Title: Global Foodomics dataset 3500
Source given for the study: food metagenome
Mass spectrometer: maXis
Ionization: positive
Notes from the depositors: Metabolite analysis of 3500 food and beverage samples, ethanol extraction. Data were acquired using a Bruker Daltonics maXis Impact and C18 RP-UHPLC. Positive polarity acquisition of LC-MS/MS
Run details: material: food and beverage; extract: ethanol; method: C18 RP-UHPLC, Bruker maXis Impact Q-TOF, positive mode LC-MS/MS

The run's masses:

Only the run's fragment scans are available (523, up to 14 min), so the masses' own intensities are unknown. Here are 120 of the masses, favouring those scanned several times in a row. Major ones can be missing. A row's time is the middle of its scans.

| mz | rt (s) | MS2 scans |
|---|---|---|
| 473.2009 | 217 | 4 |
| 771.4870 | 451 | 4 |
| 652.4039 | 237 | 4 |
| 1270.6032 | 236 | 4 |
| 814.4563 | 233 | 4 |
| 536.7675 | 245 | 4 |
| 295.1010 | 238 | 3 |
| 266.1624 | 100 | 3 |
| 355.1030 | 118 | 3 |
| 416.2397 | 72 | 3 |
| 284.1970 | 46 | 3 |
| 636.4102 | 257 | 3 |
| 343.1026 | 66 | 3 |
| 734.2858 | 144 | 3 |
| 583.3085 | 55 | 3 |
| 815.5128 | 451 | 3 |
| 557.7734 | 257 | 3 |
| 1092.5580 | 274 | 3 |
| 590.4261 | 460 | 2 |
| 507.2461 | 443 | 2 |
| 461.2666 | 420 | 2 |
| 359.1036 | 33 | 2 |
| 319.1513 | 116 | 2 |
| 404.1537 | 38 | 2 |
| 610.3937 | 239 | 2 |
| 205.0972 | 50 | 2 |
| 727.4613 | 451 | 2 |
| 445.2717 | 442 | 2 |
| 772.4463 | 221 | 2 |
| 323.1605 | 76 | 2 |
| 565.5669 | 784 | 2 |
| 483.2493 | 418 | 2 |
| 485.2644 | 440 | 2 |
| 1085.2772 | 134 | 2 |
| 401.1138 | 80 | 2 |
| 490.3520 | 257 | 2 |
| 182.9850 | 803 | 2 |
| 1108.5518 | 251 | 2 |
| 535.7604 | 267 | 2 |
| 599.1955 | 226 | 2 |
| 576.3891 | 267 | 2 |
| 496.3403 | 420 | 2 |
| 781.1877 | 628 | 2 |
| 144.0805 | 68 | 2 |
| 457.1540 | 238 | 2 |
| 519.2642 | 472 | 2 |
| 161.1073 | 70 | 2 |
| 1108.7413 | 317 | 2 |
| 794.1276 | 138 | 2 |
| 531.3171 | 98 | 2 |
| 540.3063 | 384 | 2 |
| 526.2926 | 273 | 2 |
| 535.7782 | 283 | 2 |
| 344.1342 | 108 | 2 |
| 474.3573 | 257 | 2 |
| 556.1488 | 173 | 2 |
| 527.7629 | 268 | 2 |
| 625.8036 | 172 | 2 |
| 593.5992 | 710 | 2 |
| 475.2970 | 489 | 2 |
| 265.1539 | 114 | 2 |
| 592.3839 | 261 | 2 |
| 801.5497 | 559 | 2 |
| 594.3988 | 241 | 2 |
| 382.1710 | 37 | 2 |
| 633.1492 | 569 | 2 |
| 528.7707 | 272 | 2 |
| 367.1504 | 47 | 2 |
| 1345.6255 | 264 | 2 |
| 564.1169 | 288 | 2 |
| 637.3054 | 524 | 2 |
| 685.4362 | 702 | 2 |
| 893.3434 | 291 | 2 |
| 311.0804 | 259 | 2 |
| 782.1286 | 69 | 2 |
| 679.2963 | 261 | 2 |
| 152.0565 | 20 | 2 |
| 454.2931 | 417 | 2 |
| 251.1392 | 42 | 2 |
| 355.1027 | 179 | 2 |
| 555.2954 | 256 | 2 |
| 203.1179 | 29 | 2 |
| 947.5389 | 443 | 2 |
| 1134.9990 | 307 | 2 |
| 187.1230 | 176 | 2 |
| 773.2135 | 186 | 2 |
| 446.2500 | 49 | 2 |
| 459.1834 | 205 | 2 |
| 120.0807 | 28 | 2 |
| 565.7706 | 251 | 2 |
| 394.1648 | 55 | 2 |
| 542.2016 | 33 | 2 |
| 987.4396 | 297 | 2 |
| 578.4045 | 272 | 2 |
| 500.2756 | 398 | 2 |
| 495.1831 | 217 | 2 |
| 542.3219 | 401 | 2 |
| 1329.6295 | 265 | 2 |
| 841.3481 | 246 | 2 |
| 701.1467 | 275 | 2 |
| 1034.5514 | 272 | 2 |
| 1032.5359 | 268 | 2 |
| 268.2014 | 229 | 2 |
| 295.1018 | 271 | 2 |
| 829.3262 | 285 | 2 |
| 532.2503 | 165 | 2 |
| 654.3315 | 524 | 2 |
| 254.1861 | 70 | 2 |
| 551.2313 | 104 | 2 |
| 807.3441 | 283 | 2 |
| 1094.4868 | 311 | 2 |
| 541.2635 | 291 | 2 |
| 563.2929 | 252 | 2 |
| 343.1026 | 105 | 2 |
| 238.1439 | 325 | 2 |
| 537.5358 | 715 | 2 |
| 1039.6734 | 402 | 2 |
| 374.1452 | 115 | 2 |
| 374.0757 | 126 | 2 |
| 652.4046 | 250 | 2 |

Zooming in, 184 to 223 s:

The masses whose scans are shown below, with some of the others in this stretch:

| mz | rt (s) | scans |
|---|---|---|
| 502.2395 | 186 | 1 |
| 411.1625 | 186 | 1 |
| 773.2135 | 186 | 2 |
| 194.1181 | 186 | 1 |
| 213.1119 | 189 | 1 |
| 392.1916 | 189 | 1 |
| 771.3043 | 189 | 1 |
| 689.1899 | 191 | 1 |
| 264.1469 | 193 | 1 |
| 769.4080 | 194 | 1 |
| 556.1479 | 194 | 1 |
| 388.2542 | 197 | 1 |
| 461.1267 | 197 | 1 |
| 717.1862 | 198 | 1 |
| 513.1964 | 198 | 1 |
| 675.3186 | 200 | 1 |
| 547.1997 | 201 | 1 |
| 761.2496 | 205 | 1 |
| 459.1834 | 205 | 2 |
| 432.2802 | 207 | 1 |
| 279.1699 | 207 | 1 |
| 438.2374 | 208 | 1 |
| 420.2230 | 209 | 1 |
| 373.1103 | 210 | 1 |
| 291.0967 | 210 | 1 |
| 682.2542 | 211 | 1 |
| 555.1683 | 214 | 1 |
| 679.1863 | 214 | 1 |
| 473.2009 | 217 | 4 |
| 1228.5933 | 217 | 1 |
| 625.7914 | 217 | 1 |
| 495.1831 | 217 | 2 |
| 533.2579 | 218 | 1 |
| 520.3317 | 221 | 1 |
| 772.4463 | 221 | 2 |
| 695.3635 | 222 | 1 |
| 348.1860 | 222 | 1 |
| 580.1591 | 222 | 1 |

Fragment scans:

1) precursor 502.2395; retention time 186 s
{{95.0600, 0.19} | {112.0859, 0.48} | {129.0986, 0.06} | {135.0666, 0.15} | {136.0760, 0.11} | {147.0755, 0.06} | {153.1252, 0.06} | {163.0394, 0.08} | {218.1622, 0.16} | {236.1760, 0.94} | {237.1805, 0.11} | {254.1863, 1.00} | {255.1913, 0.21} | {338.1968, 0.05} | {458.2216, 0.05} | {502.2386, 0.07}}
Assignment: Ion formula probably C22H36N3O10+.
Annotated peaks: m/z 95.0600 C5H7N2+; m/z 112.0859 C5H10N3+; m/z 136.0760 C8H10NO+; m/z 147.0755 C5H11N2O3+; m/z 163.0394 C9H7O3+; m/z 236.1760 C13H22N3O+; m/z 254.1863 C13H24N3O2+; m/z 338.1968 C18H28NO5+; m/z 502.2386 C22H36N3O10+ precursor

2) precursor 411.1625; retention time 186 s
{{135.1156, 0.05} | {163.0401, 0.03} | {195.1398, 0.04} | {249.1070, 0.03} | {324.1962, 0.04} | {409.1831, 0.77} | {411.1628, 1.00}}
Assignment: Ion formula probably C18H28NaO9+. A better scan would help confirm this.

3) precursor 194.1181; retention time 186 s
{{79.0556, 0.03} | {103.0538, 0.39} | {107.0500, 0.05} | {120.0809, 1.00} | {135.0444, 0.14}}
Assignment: [M+H]+ of C11H15NO2; best candidate, uncertain: Ethyl L-phenylalanate, CCOC(=O)C(N)Cc1ccccc1. Class: Carboxylic acids and derivatives.
Possible structures for C11H15NO2 [M+H]+ (probability): 0.63 Ethyl L-phenylalanate, CCOC(=O)C(N)Cc1ccccc1; 0.37 none of these
Annotated peaks: m/z 103.0538 C8H7+ (loss of C3H9NO2); m/z 107.0500 C7H7O+ (loss of C4H9NO); m/z 120.0809 C8H10N+ (loss of C3H6O2); m/z 135.0444 C8H7O2+ (loss of C3H9N)

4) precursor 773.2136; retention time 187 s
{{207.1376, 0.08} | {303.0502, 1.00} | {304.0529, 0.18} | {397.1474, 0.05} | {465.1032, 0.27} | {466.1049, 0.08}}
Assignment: Tentatively CC1OC(OCC2OC(Oc3cc(O)c4c(=O)c(OC5OC(CO)C(O)C(O)C5O)c(-c5ccc(O)c(O)c5)oc4c3)C(O)C(O)C2O)C(O)C(O)C1O or a related isomer (C33H40O21, [M+H]+). Class: Flavonoids.
Annotated peaks: m/z 207.1376 C13H19O2+; m/z 303.0502 C15H11O7+; m/z 397.1474 C19H25O9+; m/z 465.1032 C21H21O12+

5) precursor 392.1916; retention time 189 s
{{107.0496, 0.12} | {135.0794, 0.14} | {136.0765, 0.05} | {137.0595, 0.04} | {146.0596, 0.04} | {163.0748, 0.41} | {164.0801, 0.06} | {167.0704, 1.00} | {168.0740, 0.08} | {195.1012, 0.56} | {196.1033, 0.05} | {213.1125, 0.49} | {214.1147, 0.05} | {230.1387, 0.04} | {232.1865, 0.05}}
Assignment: Tentatively Dihydrosyringin, COc1cc(CCCO)cc(OC)c1OC1OC(CO)C(O)C(O)C1O or a related isomer (C17H26O9, [M+NH4]+). Class: Organooxygen compounds.
Annotated peaks: m/z 107.0496 C7H7O+; m/z 135.0794 C9H11O+; m/z 163.0748 C10H11O2+; m/z 167.0704 C9H11O3+; m/z 195.1012 C11H15O3+; m/z 213.1125 C11H17O4+; m/z 230.1387 C11H20NO4+

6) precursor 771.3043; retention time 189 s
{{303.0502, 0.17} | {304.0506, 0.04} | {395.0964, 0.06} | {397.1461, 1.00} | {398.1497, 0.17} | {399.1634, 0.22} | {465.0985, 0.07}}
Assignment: Appears at about the same time as scan 5, and the two masses fit one molecule, C17H26O9, as [M+NH4]+ there and [2M+Na]+ here. Tentatively Dihydrosyringin, COc1cc(CCCO)cc(OC)c1OC1OC(CO)C(O)C(O)C1O or a related isomer (C17H26O9, [2M+Na]+). Class: Organooxygen compounds. Another ion of the same compound would help confirm this.
Annotated peaks: m/z 303.0502 C15H11O7+; m/z 397.1461 C17H26NaO9+; m/z 465.0985 C19H22NaO12+

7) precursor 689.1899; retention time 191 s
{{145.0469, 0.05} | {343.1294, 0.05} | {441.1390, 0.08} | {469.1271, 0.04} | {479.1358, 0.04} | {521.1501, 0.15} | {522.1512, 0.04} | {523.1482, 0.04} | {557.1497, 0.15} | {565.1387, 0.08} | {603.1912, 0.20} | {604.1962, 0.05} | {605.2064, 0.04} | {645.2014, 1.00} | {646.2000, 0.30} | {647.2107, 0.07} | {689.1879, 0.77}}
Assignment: Ion C27H38NaO19+, likely [M+Na]+ of C27H38O19; structure open.
Annotated peaks: m/z 145.0469 C4H10NaO4+; m/z 441.1390 C20H25O11+; m/z 645.2014 C26H38NaO17+ (loss of CO2); m/z 689.1879 C27H38NaO19+ precursor

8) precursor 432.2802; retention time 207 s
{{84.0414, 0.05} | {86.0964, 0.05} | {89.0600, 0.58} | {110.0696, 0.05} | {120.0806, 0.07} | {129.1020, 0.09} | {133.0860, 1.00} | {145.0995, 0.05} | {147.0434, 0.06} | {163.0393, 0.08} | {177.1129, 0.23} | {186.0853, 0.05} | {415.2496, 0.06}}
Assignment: [M+NH4]+ of C18H38O10, probably Nonaethylene glycol, OCCOCCOCCOCCOCCOCCOCCOCCOCCO. Class: Organooxygen compounds.
Possible structures for C18H38O10 [M+NH4]+ (probability): 0.84 Nonaethylene glycol, OCCOCCOCCOCCOCCOCCOCCOCCOCCO; 0.16 none of these
Annotated peaks: m/z 89.0600 C4H9O2+ from *CCOCCO; m/z 133.0860 C6H13O3+ from *CCOCCOCCO; m/z 147.0434 C9H7O2+; m/z 163.0393 C9H7O3+; m/z 177.1129 C8H17O4+ from *CCOCCOCCOCCO

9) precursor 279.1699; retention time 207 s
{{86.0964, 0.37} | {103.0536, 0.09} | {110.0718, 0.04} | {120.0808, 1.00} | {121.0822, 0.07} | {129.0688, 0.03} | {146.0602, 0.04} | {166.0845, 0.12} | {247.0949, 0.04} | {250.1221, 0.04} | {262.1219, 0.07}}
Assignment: Tentatively H-Phe-Leu-OH, CC(C)CC(NC(=O)C(N)Cc1ccccc1)C(=O)O or a related isomer (C15H22N2O3, [M+H]+). Class: Carboxylic acids and derivatives.
Annotated peaks: m/z 86.0964 C5H12N+; m/z 103.0536 C8H7+; m/z 120.0808 C8H10N+; m/z 146.0602 C9H8NO+

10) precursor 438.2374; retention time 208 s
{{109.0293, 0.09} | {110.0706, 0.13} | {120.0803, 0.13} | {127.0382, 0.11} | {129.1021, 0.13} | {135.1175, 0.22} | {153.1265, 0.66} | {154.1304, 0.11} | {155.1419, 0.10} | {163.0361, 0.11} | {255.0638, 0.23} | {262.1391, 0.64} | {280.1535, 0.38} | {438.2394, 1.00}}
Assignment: Small ions: 135.1175 C10H15+, 120.0803 C8H10N+, 110.0706 C5H8N3+, 109.0293 C6H5O2+. No confident formula. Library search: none.

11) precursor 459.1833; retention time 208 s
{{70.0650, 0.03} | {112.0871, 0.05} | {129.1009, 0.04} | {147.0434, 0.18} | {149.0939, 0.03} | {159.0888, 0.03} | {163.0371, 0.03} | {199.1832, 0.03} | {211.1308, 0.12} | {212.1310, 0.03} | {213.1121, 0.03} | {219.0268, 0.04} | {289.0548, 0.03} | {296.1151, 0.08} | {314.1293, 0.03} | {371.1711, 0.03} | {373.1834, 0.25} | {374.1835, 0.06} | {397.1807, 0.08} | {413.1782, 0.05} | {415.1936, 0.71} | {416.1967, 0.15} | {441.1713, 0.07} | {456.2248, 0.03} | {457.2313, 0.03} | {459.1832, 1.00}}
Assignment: Ion C19H32NaO11+, likely [M+Na]+ of C19H32O11; structure open.
Annotated peaks: m/z 147.0434 C9H7O2+; m/z 149.0939 C8H14NaO+; m/z 163.0371 C7H8NaO3+; m/z 211.1308 C10H20NaO3+; m/z 289.0548 C11H13O9+; m/z 371.1711 C18H27O8+; m/z 373.1834 C16H30NaO8+ (loss of C3H2O3); m/z 397.1807 C18H30NaO8+ (loss of CH2O3); m/z 413.1782 C18H30NaO9+ (loss of CH2O2); m/z 415.1936 C18H32NaO9+ (loss of CO2); m/z 441.1713 C19H30NaO10+ (loss of H2O); m/z 459.1832 C19H32NaO11+ precursor

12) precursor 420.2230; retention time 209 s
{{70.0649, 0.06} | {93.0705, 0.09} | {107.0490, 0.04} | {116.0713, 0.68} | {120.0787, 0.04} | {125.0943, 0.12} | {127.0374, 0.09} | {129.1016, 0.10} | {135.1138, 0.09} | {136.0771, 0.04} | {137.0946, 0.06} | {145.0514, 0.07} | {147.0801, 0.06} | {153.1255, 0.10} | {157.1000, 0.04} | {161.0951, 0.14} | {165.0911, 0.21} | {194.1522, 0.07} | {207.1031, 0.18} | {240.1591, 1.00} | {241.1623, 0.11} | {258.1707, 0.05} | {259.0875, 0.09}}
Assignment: Ion C19H34NO9+, likely [M+H]+ of C19H33NO9; structure open. A better scan would help confirm this.
Annotated peaks: m/z 70.0649 C4H8N+; m/z 93.0705 C7H9+; m/z 107.0490 C7H7O+; m/z 116.0713 C5H10NO2+; m/z 147.0801 C10H11O+; m/z 157.1000 C12H13+; m/z 161.0951 C11H13O+; m/z 165.0911 C10H13O2+; m/z 207.1031 C15H13N+•; m/z 240.1591 C13H22NO3+; m/z 258.1707 C13H24NO4+

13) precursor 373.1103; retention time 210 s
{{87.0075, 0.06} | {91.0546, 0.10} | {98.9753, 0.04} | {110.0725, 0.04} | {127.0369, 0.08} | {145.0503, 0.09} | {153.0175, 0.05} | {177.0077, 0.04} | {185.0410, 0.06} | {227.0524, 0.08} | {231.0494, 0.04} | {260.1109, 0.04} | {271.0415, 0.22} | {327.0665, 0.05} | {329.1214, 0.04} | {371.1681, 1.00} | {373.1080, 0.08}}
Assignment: Small ions: 91.0546 C7H7+, 87.0075 C3H3O3+. No confident formula. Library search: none.

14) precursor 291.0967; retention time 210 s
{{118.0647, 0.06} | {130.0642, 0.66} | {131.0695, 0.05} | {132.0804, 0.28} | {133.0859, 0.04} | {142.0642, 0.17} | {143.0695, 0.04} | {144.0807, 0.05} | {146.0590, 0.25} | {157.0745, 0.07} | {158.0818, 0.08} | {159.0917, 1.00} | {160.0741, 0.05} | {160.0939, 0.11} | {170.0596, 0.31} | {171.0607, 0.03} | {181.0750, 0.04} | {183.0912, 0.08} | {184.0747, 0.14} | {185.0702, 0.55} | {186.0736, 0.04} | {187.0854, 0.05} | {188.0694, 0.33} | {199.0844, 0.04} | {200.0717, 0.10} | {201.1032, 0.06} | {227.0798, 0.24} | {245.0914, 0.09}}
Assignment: [M+H]+ of C14H14N2O5; best candidate, uncertain: Malonyltryptophan, O=C(O)CC(=O)NC(Cc1c[nH]c2ccccc12)C(=O)O. Class: Carboxylic acids and derivatives.
Possible structures for C14H14N2O5 [M+H]+ (probability): 0.67 Malonyltryptophan, O=C(O)CC(=O)NC(Cc1c[nH]c2ccccc12)C(=O)O; 0.33 none of these
Annotated peaks: m/z 118.0647 C8H8N+; m/z 130.0642 C9H8N+; m/z 132.0804 C9H10N+; m/z 142.0642 C10H8N+; m/z 144.0807 C10H10N+; m/z 146.0590 C9H8NO+; m/z 159.0917 C10H11N2+; m/z 170.0596 C11H8NO+; m/z 183.0912 C12H11N2+; m/z 184.0747 C12H10NO+; m/z 185.0702 C11H9N2O+; m/z 187.0854 C11H11N2O+; m/z 188.0694 C11H10NO2+; m/z 201.1032 C12H13N2O+ (loss of C2H2O4); m/z 227.0798 C13H11N2O2+ (loss of CH2O2 + H2O); m/z 245.0914 C13H13N2O3+ (loss of CH2O2)

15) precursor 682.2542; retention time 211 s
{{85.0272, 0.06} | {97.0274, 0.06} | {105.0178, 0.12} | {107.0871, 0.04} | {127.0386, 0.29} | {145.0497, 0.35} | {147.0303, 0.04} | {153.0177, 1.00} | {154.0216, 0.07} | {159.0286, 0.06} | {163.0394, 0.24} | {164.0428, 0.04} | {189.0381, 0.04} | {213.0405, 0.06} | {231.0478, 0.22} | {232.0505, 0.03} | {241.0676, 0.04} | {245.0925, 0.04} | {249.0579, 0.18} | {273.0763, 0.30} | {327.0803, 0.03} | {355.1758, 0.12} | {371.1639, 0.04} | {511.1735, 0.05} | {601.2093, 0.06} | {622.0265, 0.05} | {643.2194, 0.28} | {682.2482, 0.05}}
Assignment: Ion formula probably C28H44NO18+.
Annotated peaks: m/z 97.0274 C5H5O2+; m/z 105.0178 C3H5O4+; m/z 127.0386 C6H7O3+; m/z 145.0497 C6H9O4+; m/z 153.0177 C7H5O4+; m/z 159.0286 C6H7O5+; m/z 163.0394 C9H7O3+; m/z 273.0763 C15H13O5+; m/z 355.1758 C18H27O7+; m/z 601.2093 C27H37O15+; m/z 682.2482 C28H44NO18+ precursor

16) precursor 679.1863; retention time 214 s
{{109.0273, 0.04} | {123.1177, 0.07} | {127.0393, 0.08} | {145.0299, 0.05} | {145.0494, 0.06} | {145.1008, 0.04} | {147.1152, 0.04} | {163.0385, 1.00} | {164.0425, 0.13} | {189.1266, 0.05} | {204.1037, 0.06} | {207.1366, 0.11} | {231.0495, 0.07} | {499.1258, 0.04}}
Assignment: Ion formula probably C31H35O17+.
Annotated peaks: m/z 109.0273 C6H5O2+; m/z 123.1177 C9H15+; m/z 127.0393 C6H7O3+; m/z 145.0494 C6H9O4+; m/z 163.0385 C9H7O3+; m/z 189.1266 C13H17O+; m/z 207.1366 C13H19O2+; m/z 231.0495 C9H11O7+

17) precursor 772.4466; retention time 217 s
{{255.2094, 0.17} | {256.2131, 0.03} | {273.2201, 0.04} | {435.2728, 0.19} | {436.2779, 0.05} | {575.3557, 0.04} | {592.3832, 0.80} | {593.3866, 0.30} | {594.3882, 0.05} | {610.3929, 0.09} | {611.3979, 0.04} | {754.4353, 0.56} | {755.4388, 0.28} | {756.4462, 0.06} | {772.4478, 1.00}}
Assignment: Ion C39H66NO14+, likely [M+H]+ of C39H65NO14; structure open. Class: Steroids and steroid derivatives.
Annotated peaks: m/z 255.2094 C19H27+; m/z 273.2201 C19H29O+; m/z 435.2728 C25H39O6+; m/z 575.3557 C33H51O8+; m/z 592.3832 C33H54NO8+; m/z 610.3929 C33H56NO9+; m/z 754.4353 C39H64NO13+ (loss of H2O)

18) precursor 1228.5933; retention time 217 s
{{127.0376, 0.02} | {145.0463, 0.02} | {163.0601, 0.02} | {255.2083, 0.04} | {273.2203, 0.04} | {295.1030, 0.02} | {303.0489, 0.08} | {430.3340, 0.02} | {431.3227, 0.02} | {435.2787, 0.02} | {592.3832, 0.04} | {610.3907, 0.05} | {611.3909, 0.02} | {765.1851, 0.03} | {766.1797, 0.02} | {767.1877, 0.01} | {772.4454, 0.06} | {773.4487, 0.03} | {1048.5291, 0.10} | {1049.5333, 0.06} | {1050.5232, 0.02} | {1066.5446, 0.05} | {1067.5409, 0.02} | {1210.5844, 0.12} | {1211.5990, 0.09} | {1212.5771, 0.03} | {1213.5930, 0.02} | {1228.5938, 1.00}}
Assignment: Ion C56H94NO28+, likely [M+H]+ of C56H93NO28; structure open. Class: Steroids and steroid derivatives.
Possible structures for C56H93NO28 [M+H]+ (probability): 0.07 CC1C2NCC(COC3OC(CO)C(O)C(O)C3O)CC2(O)OC2CC3C4CCC5CC(OC6OC(CO)C(OC7OC(CO)C(O)C(OC8OCC(O)C(O)C8O)C7OC7OC(CO)C(O)C(O)C7O)C(O)C6O)CCC5(C)C4CCC3(C)C21; 0.03 CC1C2C(CC3C4CCC5CC(OC6OC(CO)C(OC7OC(CO)C(O)C(OC8OCC(O)C(O)C8O)C7OC7OC(CO)C(O)C(O)C7O)C(O)C6O)CCC5(C)C4CCC32C)OC12NCC(COC1OC(CO)C(O)C(O)C1O)CC2O (in silico); 0.90 none of these
Annotated peaks: m/z 163.0601 C6H11O5+; m/z 273.2203 C19H29O+; m/z 295.1030 C11H19O9+; m/z 303.0489 C15H11O7+; m/z 435.2787 C28H37NO3+•; m/z 772.4454 C39H66NO14+; m/z 1048.5291 C50H82NO22+; m/z 1050.5232 C53H80NO20+; m/z 1210.5844 C56H92NO27+ (loss of H2O); m/z 1212.5771 C56H92O28+•; m/z 1228.5938 C56H94NO28+ precursor

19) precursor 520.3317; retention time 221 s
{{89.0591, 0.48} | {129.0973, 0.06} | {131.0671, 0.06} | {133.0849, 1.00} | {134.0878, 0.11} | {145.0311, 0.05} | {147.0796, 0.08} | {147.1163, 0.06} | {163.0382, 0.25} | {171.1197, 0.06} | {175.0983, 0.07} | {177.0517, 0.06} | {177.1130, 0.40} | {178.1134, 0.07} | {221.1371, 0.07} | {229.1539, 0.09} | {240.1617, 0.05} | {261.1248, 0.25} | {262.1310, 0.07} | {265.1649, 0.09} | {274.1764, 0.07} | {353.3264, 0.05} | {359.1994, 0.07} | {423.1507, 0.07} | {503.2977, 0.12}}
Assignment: [M+NH4]+ of C22H46O12, probably undecaethylene glycol, OCCOCCOCCOCCOCCOCCOCCOCCOCCOCCOCCO. Class: Organooxygen compounds.
Possible structures for C22H46O12 [M+NH4]+ (probability): 0.90 undecaethylene glycol, OCCOCCOCCOCCOCCOCCOCCOCCOCCOCCOCCO; 0.10 none of these
Annotated peaks: m/z 89.0591 C4H9O2+ from *CCOCCO; m/z 133.0849 C6H13O3+ from *CCOCCOCCO; m/z 147.0796 C10H11O+; m/z 147.1163 C11H15+; m/z 163.0382 C9H7O3+; m/z 177.1130 C8H17O4+ from *CCOCCOCCOCCO; m/z 221.1371 C10H21O5+ from *CCOCCOCCOCCOCCO; m/z 265.1649 C12H25O6+ from *CCOCCOCCOCCOCCOCCO

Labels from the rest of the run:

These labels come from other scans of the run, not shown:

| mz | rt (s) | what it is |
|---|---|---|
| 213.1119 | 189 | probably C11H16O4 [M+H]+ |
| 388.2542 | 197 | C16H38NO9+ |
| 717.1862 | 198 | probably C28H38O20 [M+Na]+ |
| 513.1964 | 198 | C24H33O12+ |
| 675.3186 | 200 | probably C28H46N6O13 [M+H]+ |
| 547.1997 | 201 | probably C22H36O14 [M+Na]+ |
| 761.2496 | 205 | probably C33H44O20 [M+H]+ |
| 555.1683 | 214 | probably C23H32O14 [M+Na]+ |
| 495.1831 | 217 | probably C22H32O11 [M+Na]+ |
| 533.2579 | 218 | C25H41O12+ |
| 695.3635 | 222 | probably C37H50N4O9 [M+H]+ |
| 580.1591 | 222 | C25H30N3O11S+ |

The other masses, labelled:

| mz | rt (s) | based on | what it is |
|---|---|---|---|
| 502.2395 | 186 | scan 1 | tentatively C22H36N3O10+ |
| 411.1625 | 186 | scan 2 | tentatively C18H28NaO9+ |
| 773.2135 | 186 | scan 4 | tentatively CC1OC(OCC2OC(Oc3cc(O)c4c(=O)c(OC5OC(CO)C(O)C(O)C5O)c(-c5ccc(O)c(O)c5)oc4c3)C(O)C(O)C2O)C(O)C(O)C1O or an isomer, C33H40O21 [M+H]+ |
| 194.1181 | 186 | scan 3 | tentatively Ethyl L-phenylalanate, C11H15NO2 [M+H]+ |
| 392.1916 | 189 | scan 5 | tentatively Dihydrosyringin or an isomer, C17H26O9 [M+NH4]+ |
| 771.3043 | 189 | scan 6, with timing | probably [2M+Na]+ of the molecule that gives 392.1916 (tentatively Dihydrosyringin or an isomer) |
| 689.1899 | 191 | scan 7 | probably C27H38O19 [M+Na]+ |
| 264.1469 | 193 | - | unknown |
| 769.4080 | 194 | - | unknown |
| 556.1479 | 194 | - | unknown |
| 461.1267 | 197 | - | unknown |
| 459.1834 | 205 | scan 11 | probably C19H32O11 [M+Na]+ |
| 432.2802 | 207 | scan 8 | likely Nonaethylene glycol, C18H38O10 [M+NH4]+, usually a lab contaminant |
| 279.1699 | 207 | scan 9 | tentatively H-Phe-Leu-OH or an isomer, C15H22N2O3 [M+H]+ |
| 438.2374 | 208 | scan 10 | unknown |
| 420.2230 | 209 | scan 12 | probably C19H33NO9 [M+H]+ |
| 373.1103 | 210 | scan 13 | unknown |
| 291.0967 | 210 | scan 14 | tentatively Malonyltryptophan, C14H14N2O5 [M+H]+ |
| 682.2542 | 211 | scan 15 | tentatively C28H44NO18+ |
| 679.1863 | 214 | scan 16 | tentatively C31H35O17+ |
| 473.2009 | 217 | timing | probably [M+H]+ of the molecule that gives 495.1831 (C22H32O11) |
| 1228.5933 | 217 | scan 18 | probably C56H93NO28 [M+H]+ |
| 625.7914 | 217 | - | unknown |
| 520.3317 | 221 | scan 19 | likely undecaethylene glycol, C22H46O12 [M+NH4]+, usually a lab contaminant |
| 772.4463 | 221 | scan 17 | probably C39H65NO14 [M+H]+ |
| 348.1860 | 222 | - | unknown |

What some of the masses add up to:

- At 189 s, 2 masses probably come from one molecule, tentatively Dihydrosyringin or an isomer (C17H26O9): 392.1916 [M+NH4]+ and 771.3043 [2M+Na]+.
- At 217 s, 2 masses probably come from one molecule, C22H32O11: 495.1831 [M+Na]+ and 473.2009 [M+H]+.